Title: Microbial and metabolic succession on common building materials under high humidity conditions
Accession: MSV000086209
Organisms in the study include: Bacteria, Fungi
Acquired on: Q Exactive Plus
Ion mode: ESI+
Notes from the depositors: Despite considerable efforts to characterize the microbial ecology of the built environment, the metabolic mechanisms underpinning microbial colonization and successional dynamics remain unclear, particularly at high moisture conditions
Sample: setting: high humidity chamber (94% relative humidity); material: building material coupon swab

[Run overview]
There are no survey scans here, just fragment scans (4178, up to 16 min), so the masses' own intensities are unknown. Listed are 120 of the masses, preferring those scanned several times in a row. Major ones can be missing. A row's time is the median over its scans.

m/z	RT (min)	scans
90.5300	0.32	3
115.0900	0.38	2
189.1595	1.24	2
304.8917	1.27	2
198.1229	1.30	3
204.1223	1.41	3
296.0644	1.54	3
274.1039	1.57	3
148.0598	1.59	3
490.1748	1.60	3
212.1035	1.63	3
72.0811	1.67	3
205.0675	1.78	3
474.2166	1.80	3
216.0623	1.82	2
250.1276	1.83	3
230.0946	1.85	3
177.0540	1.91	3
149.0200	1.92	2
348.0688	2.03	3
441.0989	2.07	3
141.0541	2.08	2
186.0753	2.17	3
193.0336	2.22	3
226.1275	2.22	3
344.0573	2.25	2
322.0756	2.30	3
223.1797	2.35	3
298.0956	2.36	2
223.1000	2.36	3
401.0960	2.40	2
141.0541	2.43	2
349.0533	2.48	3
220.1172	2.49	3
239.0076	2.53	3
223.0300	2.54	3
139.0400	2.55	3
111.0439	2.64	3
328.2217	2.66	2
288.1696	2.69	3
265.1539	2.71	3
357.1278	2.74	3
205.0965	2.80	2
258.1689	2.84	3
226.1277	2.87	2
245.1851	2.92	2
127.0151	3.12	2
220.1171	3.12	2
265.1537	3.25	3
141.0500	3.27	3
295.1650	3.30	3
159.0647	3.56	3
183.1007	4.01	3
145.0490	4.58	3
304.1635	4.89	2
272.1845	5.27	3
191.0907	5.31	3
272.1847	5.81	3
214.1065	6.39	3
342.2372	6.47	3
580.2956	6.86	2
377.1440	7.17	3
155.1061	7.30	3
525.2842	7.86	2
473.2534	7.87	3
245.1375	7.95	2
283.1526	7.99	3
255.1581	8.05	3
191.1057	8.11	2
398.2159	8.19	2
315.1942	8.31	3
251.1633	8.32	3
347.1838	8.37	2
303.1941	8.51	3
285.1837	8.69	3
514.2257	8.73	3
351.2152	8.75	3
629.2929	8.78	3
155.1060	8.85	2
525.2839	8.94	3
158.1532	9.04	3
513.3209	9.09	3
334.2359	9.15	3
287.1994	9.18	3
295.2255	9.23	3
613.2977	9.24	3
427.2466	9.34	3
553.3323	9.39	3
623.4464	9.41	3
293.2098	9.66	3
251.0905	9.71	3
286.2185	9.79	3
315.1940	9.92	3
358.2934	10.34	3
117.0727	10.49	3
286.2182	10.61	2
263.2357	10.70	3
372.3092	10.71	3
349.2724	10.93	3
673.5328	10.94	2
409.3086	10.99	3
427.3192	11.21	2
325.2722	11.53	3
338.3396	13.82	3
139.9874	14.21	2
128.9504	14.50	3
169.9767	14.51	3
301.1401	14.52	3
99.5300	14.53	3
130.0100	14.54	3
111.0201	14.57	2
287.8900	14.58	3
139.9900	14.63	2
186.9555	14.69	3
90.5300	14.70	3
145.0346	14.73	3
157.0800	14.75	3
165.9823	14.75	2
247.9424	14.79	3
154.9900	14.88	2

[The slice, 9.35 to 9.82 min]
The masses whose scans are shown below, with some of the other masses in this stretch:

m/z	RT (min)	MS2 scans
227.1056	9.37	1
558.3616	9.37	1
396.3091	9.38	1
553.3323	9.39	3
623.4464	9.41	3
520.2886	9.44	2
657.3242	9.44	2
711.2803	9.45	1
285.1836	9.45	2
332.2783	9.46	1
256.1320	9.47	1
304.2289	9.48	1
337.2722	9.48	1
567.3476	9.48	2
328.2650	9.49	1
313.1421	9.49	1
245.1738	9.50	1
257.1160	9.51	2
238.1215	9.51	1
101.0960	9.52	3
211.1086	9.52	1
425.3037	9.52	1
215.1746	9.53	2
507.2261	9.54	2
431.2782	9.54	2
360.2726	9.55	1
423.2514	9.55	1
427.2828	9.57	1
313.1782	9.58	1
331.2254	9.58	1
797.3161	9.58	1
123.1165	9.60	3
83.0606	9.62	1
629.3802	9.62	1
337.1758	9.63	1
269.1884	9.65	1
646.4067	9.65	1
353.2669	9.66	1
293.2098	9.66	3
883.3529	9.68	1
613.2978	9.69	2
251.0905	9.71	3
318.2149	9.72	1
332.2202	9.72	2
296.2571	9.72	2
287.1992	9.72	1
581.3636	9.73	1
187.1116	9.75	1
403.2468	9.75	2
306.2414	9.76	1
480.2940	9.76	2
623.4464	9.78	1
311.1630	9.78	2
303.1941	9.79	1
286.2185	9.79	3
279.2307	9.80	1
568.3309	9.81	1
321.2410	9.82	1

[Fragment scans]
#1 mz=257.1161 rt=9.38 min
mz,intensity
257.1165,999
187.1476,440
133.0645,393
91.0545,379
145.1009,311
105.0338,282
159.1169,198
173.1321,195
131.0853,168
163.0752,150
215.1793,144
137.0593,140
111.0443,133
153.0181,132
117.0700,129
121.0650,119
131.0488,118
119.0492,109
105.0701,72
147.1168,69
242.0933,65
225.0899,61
The ion is C16H17O3+. (p = 0.90).
Assigned peaks:
- m/z 257.1165 precursor
- m/z 242.0933 C15H14O3+•
- m/z 225.0899 C15H13O2+ (CH4O lost)
- m/z 173.1321 C13H17+ (C3O3 lost)
- m/z 163.0752 C10H11O2+ (C6H6O lost)
- m/z 159.1169 C12H15+ (C4H2O3 lost)
- m/z 145.1009 C11H13+ (C5H4O3 lost)
- m/z 137.0593 C8H9O2+ (C8H8O lost)
- m/z 133.0645 C9H9O+ (C7H8O2 lost)
- m/z 131.0853 C10H11+ (C6H6O3 lost)
- m/z 131.0488 C9H7O+ (C7H10O2 lost)
- m/z 121.0650 C8H9O+ (C8H8O2 lost)
- m/z 119.0492 C8H7O+ (C8H10O2 lost)
- m/z 117.0700 C9H9+ (C7H8O3 lost)
- m/z 111.0443 C6H7O2+ (C10H10O lost)
- m/z 105.0701 C8H9+ (C8H8O3 lost)
- m/z 105.0338 C7H5O+ (C9H12O2 lost)
- m/z 91.0545 C7H7+ (C9H10O3 lost)
Possible structures for C16H16O3 [M+H]+ (probability):
- 0.15 obtusafuran, COc1cc2c(cc1O)C(C)C(c1ccccc1)O2
- 0.12 4'-Hydroxy-7-methoxyflavan, COc1ccc2c(c1)OC(c1ccc(O)cc1)CC2
- 0.05 COc1cc(C2Oc3ccccc3C2C)ccc1O
- 0.68 other

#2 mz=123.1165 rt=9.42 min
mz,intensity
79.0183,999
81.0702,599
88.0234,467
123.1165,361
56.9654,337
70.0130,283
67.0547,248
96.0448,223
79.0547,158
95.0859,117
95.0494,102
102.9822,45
Ion formula probably C9H15+. Much of the strong signal is not assigned to this ion.

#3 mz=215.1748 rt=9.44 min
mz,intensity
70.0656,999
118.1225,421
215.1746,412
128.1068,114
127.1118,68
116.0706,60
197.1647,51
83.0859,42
The ion is C11H23N2O2+. (p = 1.00). Likely class: Carboxylic acids and derivatives.
Assigned peaks:
- m/z 215.1746 precursor
- m/z 197.1647 C11H21N2O+ (H2O lost)
- m/z 128.1068 C7H14NO+ (C4H9NO lost)
- m/z 127.1118 C8H15O+ (C3H8N2O lost)
- m/z 118.1225 C6H16NO+ (C5H7NO lost)
- m/z 116.0706 C5H10NO2+ (C6H13N lost)
- m/z 83.0859 C6H11+ (C5H12N2O2 lost)
- m/z 70.0656 C4H8N+ (C7H15NO2 lost)

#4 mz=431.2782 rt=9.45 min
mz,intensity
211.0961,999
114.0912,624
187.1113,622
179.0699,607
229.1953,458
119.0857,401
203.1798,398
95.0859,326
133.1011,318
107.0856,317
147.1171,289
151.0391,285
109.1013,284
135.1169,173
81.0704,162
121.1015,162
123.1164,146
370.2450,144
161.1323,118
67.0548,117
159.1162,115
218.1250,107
[M+H]+ of C26H38O5; a weak lead is Insuetusin B1, COC(=O)C1=C(C)C2(C)CC3C(C)(CCC4C(C)(C)C(O)CCC34C)OC2=C(C)C1=O or something close to it. (p = 0.51).
Assigned peaks:
- m/z 229.1953 C17H25+
- m/z 211.0961 C11H15O4+
- m/z 203.1798 C15H23+
- m/z 187.1113 C13H15O+
- m/z 179.0699 C10H11O3+
- m/z 161.1323 C12H17+
- m/z 159.1162 C12H15+
- m/z 151.0391 C8H7O3+
- m/z 147.1171 C11H15+
- m/z 135.1169 C10H15+
- m/z 133.1011 C10H13+
- m/z 123.1164 C9H15+
- m/z 121.1015 C9H13+
- m/z 119.0857 C9H11+
- m/z 109.1013 C8H13+
- m/z 107.0856 C8H11+
- m/z 95.0859 C7H11+
- m/z 81.0704 C6H9+
- m/z 67.0548 C5H7+

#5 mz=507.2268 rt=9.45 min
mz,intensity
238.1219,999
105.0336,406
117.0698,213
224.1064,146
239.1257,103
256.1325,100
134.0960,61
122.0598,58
Neutral formula C32H30N2O4 ([M+H]+); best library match Asperphenamate, SMILES O=C(NC(COC(=O)C(Cc1ccccc1)NC(=O)c1ccccc1)Cc1ccccc1)c1ccccc1. (Organic acids and derivatives / Carboxylic acids and derivatives).
Assigned peaks:
- m/z 256.1325 C16H18NO2+
- m/z 238.1219 C16H16NO+
- m/z 224.1064 C15H14NO+
- m/z 134.0960 C9H12N+
- m/z 122.0598 C7H8NO+
- m/z 117.0698 C9H9+
- m/z 105.0336 C7H5O+ benzoyl

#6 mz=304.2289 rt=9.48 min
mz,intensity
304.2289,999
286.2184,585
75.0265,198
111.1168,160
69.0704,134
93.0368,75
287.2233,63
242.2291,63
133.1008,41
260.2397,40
Mass differences fit H2O to 286.2184. Candidate ion formulas, none certain: C16H34NO2S+ 0.55. If right, neutral C16H33NO2S, [M+H]+. Under C16H34NO2S+: fragments: 286.2184 C16H32NOS+, 260.2397 C15H34NS+, 133.1008 C10H13+, 111.1168 C8H15+, 93.0368 C3H9OS+, 75.0265 C3H7S+, 69.0704 C5H9+.

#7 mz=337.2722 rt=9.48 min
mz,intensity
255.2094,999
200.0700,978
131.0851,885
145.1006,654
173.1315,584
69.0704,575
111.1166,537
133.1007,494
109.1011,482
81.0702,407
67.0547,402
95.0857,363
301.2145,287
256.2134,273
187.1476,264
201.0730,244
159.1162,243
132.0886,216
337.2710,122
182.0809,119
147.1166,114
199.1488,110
[M+H]+ of C21H36O3; a weak lead is Pregnanetriol, CC(O)C1(O)CCC2C3CCC4CC(O)CCC4(C)C3CCC21C or something close to it. (p = 0.68).
Assigned peaks:
- m/z 337.2710 precursor
- m/z 255.2094 C19H27+
- m/z 173.1315 C13H17+
- m/z 159.1162 C12H15+
- m/z 147.1166 C11H15+ (C10H22O3 lost)
- m/z 145.1006 C11H13+
- m/z 133.1007 C10H13+
- m/z 131.0851 C10H11+
- m/z 111.1166 C8H15+
- m/z 109.1011 C8H13+
- m/z 95.0857 C7H11+
- m/z 81.0702 C6H9+
- m/z 69.0704 C5H9+
- m/z 67.0547 C5H7+
Possible structures for C21H36O3 [M+H]+ (probability):
- 0.25 Pregnanetriol, CC(O)C1(O)CCC2C3CCC4CC(O)CCC4(C)C3CCC21C
- 0.75 other

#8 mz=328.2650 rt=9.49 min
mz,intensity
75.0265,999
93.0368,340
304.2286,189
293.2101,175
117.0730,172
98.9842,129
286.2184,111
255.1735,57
Mass differences fit C3H6 to 286.2184. Candidate ion formulas, none certain: C19H38NOS+ 0.29.

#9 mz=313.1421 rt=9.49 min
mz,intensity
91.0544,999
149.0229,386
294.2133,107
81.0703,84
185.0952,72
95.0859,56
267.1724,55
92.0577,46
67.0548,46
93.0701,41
[M+H]+ of C19H20O4; a weak lead is Benzyl butyl phthalate, CCCCOC(=O)c1ccccc1C(=O)OCc1ccccc1 or something close to it. (p = 0.51). Likely class: Benzene and substituted derivatives.
Assigned peaks:
- m/z 185.0952 C13H13O+ (C6H8O3 lost)
- m/z 149.0229 C8H5O3+ (C11H16O lost)
- m/z 95.0859 C7H11+
- m/z 93.0701 C7H9+
- m/z 91.0544 C7H7+
- m/z 81.0703 C6H9+
- m/z 67.0548 C5H7+

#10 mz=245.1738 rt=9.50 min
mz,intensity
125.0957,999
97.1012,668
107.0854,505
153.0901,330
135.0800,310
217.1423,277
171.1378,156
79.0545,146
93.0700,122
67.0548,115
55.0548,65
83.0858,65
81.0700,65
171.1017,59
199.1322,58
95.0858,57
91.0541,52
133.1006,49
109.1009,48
Diethyl azelate, C13H24O4, [M+H]+, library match (level 2). SMILES C(CCCC(=O)OCC)CCCC(=O)OCC. Compound class: Lipids and lipid-like molecules / Fatty Acyls.
Assigned peaks:
- m/z 217.1423 C11H21O4+ (C2H4 lost)
- m/z 199.1322 C11H19O3+ (C2H6O lost)
- m/z 171.1378 C10H19O2+ (C3H6O2 lost)
- m/z 171.1017 C9H15O3+ (C4H10O lost)
- m/z 125.0957 C8H13O+ (C5H12O3 lost)
- m/z 109.1009 C8H13+ (C5H12O4 lost)
- m/z 107.0854 C8H11+
- m/z 97.1012 C7H13+ (C6H12O4 lost)
- m/z 95.0858 C7H11+ (C6H14O4 lost)
- m/z 93.0700 C7H9+
- m/z 91.0541 C7H7+
- m/z 83.0858 C6H11+ (C7H14O4 lost)
- m/z 81.0700 C6H9+ (C7H16O4 lost)

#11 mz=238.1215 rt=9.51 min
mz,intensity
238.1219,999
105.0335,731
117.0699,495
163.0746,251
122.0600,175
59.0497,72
Ion C16H16NO+, likely [M+H]+ of C16H15NO; structure open. (p = 0.71).
Assigned peaks:
- m/z 238.1219 precursor
- m/z 122.0600 C7H8NO+ (C9H8 lost)
- m/z 117.0699 C9H9+ (C7H7NO lost)
- m/z 105.0335 C7H5O+ (C9H11N lost)
- m/z 59.0497 C3H7O+ (C13H9N lost)
Possible structures for C16H15NO [M+H]+ (probability):
- 0.11 N-(2,3-dihydro-1H-inden-2-yl)benzamide, O=C(NC1Cc2ccccc2C1)c1ccccc1
- 0.89 other

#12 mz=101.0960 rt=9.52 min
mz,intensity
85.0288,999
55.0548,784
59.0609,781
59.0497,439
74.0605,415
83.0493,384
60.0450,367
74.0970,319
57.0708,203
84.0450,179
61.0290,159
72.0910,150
Ion formula probably C6H13O+. Much of the strong signal is not assigned to this ion.

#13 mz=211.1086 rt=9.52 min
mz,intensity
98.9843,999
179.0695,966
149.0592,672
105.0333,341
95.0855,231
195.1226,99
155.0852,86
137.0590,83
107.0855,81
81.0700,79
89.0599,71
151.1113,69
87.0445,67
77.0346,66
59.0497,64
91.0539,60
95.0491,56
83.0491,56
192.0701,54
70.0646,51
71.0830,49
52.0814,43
The ion is C8H20O4P+. This scan alone may not settle the call.

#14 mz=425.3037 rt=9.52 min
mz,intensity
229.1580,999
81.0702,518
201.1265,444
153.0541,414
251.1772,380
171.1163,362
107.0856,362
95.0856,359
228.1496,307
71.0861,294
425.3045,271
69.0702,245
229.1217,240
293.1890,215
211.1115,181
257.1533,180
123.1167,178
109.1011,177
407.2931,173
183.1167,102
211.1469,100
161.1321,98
Ion formula probably C28H41O3+. (p = 0.89). Likely class: Prenol lipids. This scan alone may not settle the call.
Assigned peaks:
- m/z 425.3045 precursor
- m/z 407.2931 C28H39O2+ (H2O lost)
- m/z 293.1890 C21H25O+ (C7H16O2 lost)
- m/z 257.1533 C17H21O2+ (C11H20O lost)
- m/z 229.1580 C16H21O+ (C12H20O2 lost)
- m/z 229.1217 C15H17O2+ (C13H24O lost)
- m/z 228.1496 C16H20O+•
- m/z 211.1469 C16H19+
- m/z 211.1115 C15H15O+
- m/z 201.1265 C14H17O+
- m/z 183.1167 C14H15+
- m/z 171.1163 C13H15+
- m/z 161.1321 C12H17+
- m/z 153.0541 C8H9O3+
- m/z 123.1167 C9H15+
- m/z 109.1011 C8H13+
- m/z 107.0856 C8H11+
- m/z 95.0856 C7H11+
- m/z 81.0702 C6H9+
- m/z 71.0861 C5H11+
- m/z 69.0702 C5H9+

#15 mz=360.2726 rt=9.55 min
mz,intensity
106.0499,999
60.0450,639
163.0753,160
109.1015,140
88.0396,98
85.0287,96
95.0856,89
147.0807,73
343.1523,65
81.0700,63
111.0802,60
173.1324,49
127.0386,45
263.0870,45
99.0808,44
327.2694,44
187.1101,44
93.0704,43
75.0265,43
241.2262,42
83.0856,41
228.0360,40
Ion C19H38NO5+, likely [M+H]+ of C19H37NO5; structure open. (p = 0.92). Likely class: Carboxylic acids and derivatives.
Assigned peaks:
- m/z 173.1324 C13H17+
- m/z 163.0753 C10H11O2+
- m/z 147.0807 C10H11O+
- m/z 127.0386 C6H7O3+
- m/z 111.0802 C7H11O+
- m/z 109.1015 C8H13+
- m/z 106.0499 C3H8NO3+
- m/z 99.0808 C6H11O+
- m/z 95.0856 C7H11+
- m/z 93.0704 C7H9+
- m/z 88.0396 C3H6NO2+
- m/z 85.0287 C4H5O2+
- m/z 83.0856 C6H11+
- m/z 81.0700 C6H9+
- m/z 60.0450 C2H6NO+

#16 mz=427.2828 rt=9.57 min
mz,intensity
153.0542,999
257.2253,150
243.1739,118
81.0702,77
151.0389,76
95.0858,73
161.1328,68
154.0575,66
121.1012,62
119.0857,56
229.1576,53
Ion C27H39O4+, likely [M+H]+ of C27H38O4; structure open. (p = 0.80).
Assigned peaks:
- m/z 257.2253 C19H29+ (C8H10O4 lost)
- m/z 243.1739 C17H23O+ (C10H16O3 lost)
- m/z 229.1576 C16H21O+ (C11H18O3 lost)
- m/z 161.1328 C12H17+
- m/z 153.0542 C8H9O3+
- m/z 151.0389 C8H7O3+
- m/z 121.1012 C9H13+
- m/z 119.0857 C9H11+
- m/z 95.0858 C7H11+
- m/z 81.0702 C6H9+
Possible structures (probability):
- 0.31 Subglutinol A, C=C1CCC2C3(C)CC(C=C(C)C)OC3CCC2(C)C1Cc1c(O)c(C)c(C)oc1=O as [M+H]+
- 0.06 13-epi-higginsianin C, C=C1CCC2C3(C)CCC(C(C)(C)O)OC3CCC2(C)C1Cc1c(O)c(C)c(C)oc1=O as [M+H-H2O]+
- 0.63 other

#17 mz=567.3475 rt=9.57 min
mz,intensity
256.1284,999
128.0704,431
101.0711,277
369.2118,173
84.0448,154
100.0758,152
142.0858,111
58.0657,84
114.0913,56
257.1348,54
By mass alone: 128.0704 C6H10NO2+, 114.0913 C6H12NO+, 101.0711 C4H9N2O+, 100.0758 C5H10NO+, 84.0448 C4H6NO+, 58.0657 C3H8N+. Often a marker: 84.0448 (glutamate or glutamine fragment); isomers are possible. Candidate ion formulas, none certain: C27H47N6O7+ 0.13.

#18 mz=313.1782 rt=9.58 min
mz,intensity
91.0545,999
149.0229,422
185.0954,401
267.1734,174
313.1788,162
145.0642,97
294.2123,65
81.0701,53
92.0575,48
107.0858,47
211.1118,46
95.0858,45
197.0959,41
The ion is C20H25O3+. (p = 1.00).
Assigned peaks:
- m/z 313.1788 precursor
- m/z 267.1734 C19H23O+ (CH2O2 lost)
- m/z 211.1118 C15H15O+ (C5H10O2 lost)
- m/z 197.0959 C14H13O+ (C6H12O2 lost)
- m/z 185.0954 C13H13O+ (C7H12O2 lost)
- m/z 149.0229 C8H5O3+ (C12H20 lost)
- m/z 145.0642 C10H9O+ (C10H16O2 lost)
- m/z 107.0858 C8H11+
- m/z 95.0858 C7H11+
- m/z 91.0545 C7H7+
- m/z 81.0701 C6H9+

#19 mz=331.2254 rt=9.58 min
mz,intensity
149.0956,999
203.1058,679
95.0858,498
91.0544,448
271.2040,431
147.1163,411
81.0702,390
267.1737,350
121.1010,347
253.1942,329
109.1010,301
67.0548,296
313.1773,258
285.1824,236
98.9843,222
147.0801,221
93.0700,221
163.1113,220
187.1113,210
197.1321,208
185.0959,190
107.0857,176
Ion C21H31O3+, likely [M+H]+ of C21H30O3; structure open. (p = 0.88). Likely class: Prenol lipids.
Assigned peaks:
- m/z 267.1737 C19H23O+
- m/z 253.1942 C19H25+ (C2H6O3 lost)
- m/z 203.1058 C13H15O2+ (C8H16O lost)
- m/z 197.1321 C15H17+ (C6H14O3 lost)
- m/z 187.1113 C13H15O+ (C8H16O2 lost)
- m/z 185.0959 C13H13O+ (C8H18O2 lost)
- m/z 163.1113 C11H15O+ (C10H16O2 lost)
- m/z 149.0956 C10H13O+ (C11H18O2 lost)
- m/z 147.1163 C11H15+ (C10H16O3 lost)
- m/z 147.0801 C10H11O+ (C11H20O2 lost)
- m/z 121.1010 C9H13+
- m/z 109.1010 C8H13+
- m/z 107.0857 C8H11+
- m/z 95.0858 C7H11+
- m/z 93.0700 C7H9+
- m/z 91.0544 C7H7+
- m/z 81.0702 C6H9+
- m/z 67.0548 C5H7+

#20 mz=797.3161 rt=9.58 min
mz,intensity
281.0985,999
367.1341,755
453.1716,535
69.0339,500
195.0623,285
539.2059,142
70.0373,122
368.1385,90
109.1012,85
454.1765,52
Ion C36H54NaO18+, likely [M+Na]+ of C36H54O18; structure open. (p = 0.87). Likely class: Carboxylic acids and derivatives.
Assigned peaks:
- m/z 453.1716 C20H30NaO10+
- m/z 367.1341 C25H19O3+
- m/z 281.0985 C12H18NaO6+
- m/z 195.0623 C8H12NaO4+
- m/z 109.1012 C8H13+
- m/z 69.0339 C4H5O+
Possible structures for C36H54O18 [M+Na]+ (probability):
- 0.18 CC1CC(=O)OC(C)CC(=O)OC(C)CC(=O)OC(C)CC(=O)OC(C)CC(=O)OC(C)CC(=O)OC(C)CC(=O)OC(C)CC(=O)OC(C)CC(=O)O1 (in silico)
- 0.82 other

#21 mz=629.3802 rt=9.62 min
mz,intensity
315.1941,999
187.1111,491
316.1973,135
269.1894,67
The ion is C40H53O6+. (p = 0.96). Likely class: Prenol lipids.
Assigned peaks:
- m/z 315.1941 C20H27O3+
- m/z 269.1894 C19H25O+
- m/z 187.1111 C13H15O+

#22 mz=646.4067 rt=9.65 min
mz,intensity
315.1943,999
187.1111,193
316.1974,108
[2M+NH4]+ of C20H26O3; a weak lead is CC(C)c1ccc2c(c1)C(=O)CC1C(C)(C(=O)O)CCCC21C or something close to it. This ion alone may not settle the call. (p = 0.62).
Assigned peaks:
- m/z 315.1943 C20H27O3+
- m/z 187.1111 C13H15O+

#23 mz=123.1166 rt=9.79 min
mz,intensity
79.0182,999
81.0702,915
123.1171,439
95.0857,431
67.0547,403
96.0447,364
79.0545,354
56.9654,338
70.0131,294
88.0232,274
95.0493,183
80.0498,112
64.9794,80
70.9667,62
The ion is C9H15+. This scan alone may not settle the call.

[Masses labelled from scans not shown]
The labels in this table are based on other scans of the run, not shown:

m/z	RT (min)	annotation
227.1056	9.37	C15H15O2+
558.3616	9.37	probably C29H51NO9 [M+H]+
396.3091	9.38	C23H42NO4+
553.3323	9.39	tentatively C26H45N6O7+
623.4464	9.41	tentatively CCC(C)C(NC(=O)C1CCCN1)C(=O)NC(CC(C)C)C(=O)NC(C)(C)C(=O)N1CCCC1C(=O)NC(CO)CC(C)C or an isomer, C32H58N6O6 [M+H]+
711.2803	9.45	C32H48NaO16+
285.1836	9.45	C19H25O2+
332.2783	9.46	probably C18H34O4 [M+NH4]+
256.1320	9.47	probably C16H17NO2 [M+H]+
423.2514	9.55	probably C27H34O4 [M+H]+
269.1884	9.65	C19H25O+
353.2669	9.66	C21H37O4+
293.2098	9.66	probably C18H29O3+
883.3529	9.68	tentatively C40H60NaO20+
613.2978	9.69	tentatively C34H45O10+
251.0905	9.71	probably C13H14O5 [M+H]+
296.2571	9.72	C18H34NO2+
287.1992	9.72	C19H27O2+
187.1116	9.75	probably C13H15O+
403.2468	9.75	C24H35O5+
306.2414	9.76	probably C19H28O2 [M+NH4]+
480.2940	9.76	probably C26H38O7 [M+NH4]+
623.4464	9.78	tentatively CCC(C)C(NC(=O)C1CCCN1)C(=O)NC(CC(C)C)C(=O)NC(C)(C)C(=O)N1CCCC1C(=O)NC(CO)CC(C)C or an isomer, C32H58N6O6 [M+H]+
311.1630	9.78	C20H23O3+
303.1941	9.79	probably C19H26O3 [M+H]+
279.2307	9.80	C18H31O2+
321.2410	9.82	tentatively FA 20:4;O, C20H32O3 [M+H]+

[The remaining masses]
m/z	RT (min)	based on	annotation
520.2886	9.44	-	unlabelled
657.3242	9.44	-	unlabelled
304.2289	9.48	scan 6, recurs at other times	unlabelled (perhaps background, or a peak's tail)
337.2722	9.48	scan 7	tentatively Pregnanetriol or an isomer, C21H36O3 [M+H]+
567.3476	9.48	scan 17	unlabelled
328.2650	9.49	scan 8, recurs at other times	unlabelled (perhaps background, or a peak's tail)
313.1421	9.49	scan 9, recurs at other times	tentatively Benzyl butyl phthalate or an isomer, C19H20O4 [M+H]+, usually a lab contaminant (perhaps background, or a peak's tail)
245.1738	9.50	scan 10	putatively Diethyl azelate, C13H24O4 [M+H]+, usually a lab contaminant
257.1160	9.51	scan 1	C16H17O3+
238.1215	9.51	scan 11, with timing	probably [M+H-H2O]+ of the molecule that gives 256.1320 (C16H17NO2)
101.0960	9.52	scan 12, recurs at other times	tentatively C6H13O+ (the spectrum may be mixed) (perhaps background, or a peak's tail)
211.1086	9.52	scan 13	probably C8H20O4P+
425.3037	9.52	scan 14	tentatively C28H41O3+
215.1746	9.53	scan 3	C11H23N2O2+
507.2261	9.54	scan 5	putatively Asperphenamate, C32H30N2O4 [M+H]+
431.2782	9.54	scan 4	tentatively Insuetusin B1 or an isomer, C26H38O5 [M+H]+
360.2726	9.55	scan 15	probably C19H37NO5 [M+H]+
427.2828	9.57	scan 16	probably C27H38O4 [M+H]+
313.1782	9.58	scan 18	C20H25O3+
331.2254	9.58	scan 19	probably C21H30O3 [M+H]+
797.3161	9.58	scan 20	probably C36H54O18 [M+Na]+
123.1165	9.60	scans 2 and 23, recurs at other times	tentatively C9H15+ (the spectrum may be mixed) (perhaps background, or a peak's tail)
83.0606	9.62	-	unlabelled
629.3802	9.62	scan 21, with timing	probably [2M+H]+ of the molecule that gives 646.4067 (tentatively CC(C)c1ccc2c(c1)C(=O)CC1C(C)(C(=O)O)CCCC21C or an isomer)
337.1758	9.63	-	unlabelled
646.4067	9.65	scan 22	tentatively CC(C)c1ccc2c(c1)C(=O)CC1C(C)(C(=O)O)CCCC21C or an isomer, C20H26O3 [2M+NH4]+
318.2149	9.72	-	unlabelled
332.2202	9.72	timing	probably [M+NH4]+ of the molecule that gives 646.4067 (tentatively CC(C)c1ccc2c(c1)C(=O)CC1C(C)(C(=O)O)CCCC21C or an isomer)
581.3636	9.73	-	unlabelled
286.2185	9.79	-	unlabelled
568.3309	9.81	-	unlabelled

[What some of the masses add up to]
- At 9.47 min, 2 masses probably come from one molecule, C16H17NO2: 256.1320 [M+H]+ and 238.1215 [M+H-H2O]+.
- At 9.65 min, 3 masses probably come from one molecule, tentatively CC(C)c1ccc2c(c1)C(=O)CC1C(C)(C(=O)O)CCCC21C or an isomer (C20H26O3): 646.4067 [2M+NH4]+, 332.2202 [M+NH4]+ and 629.3802 [2M+H]+.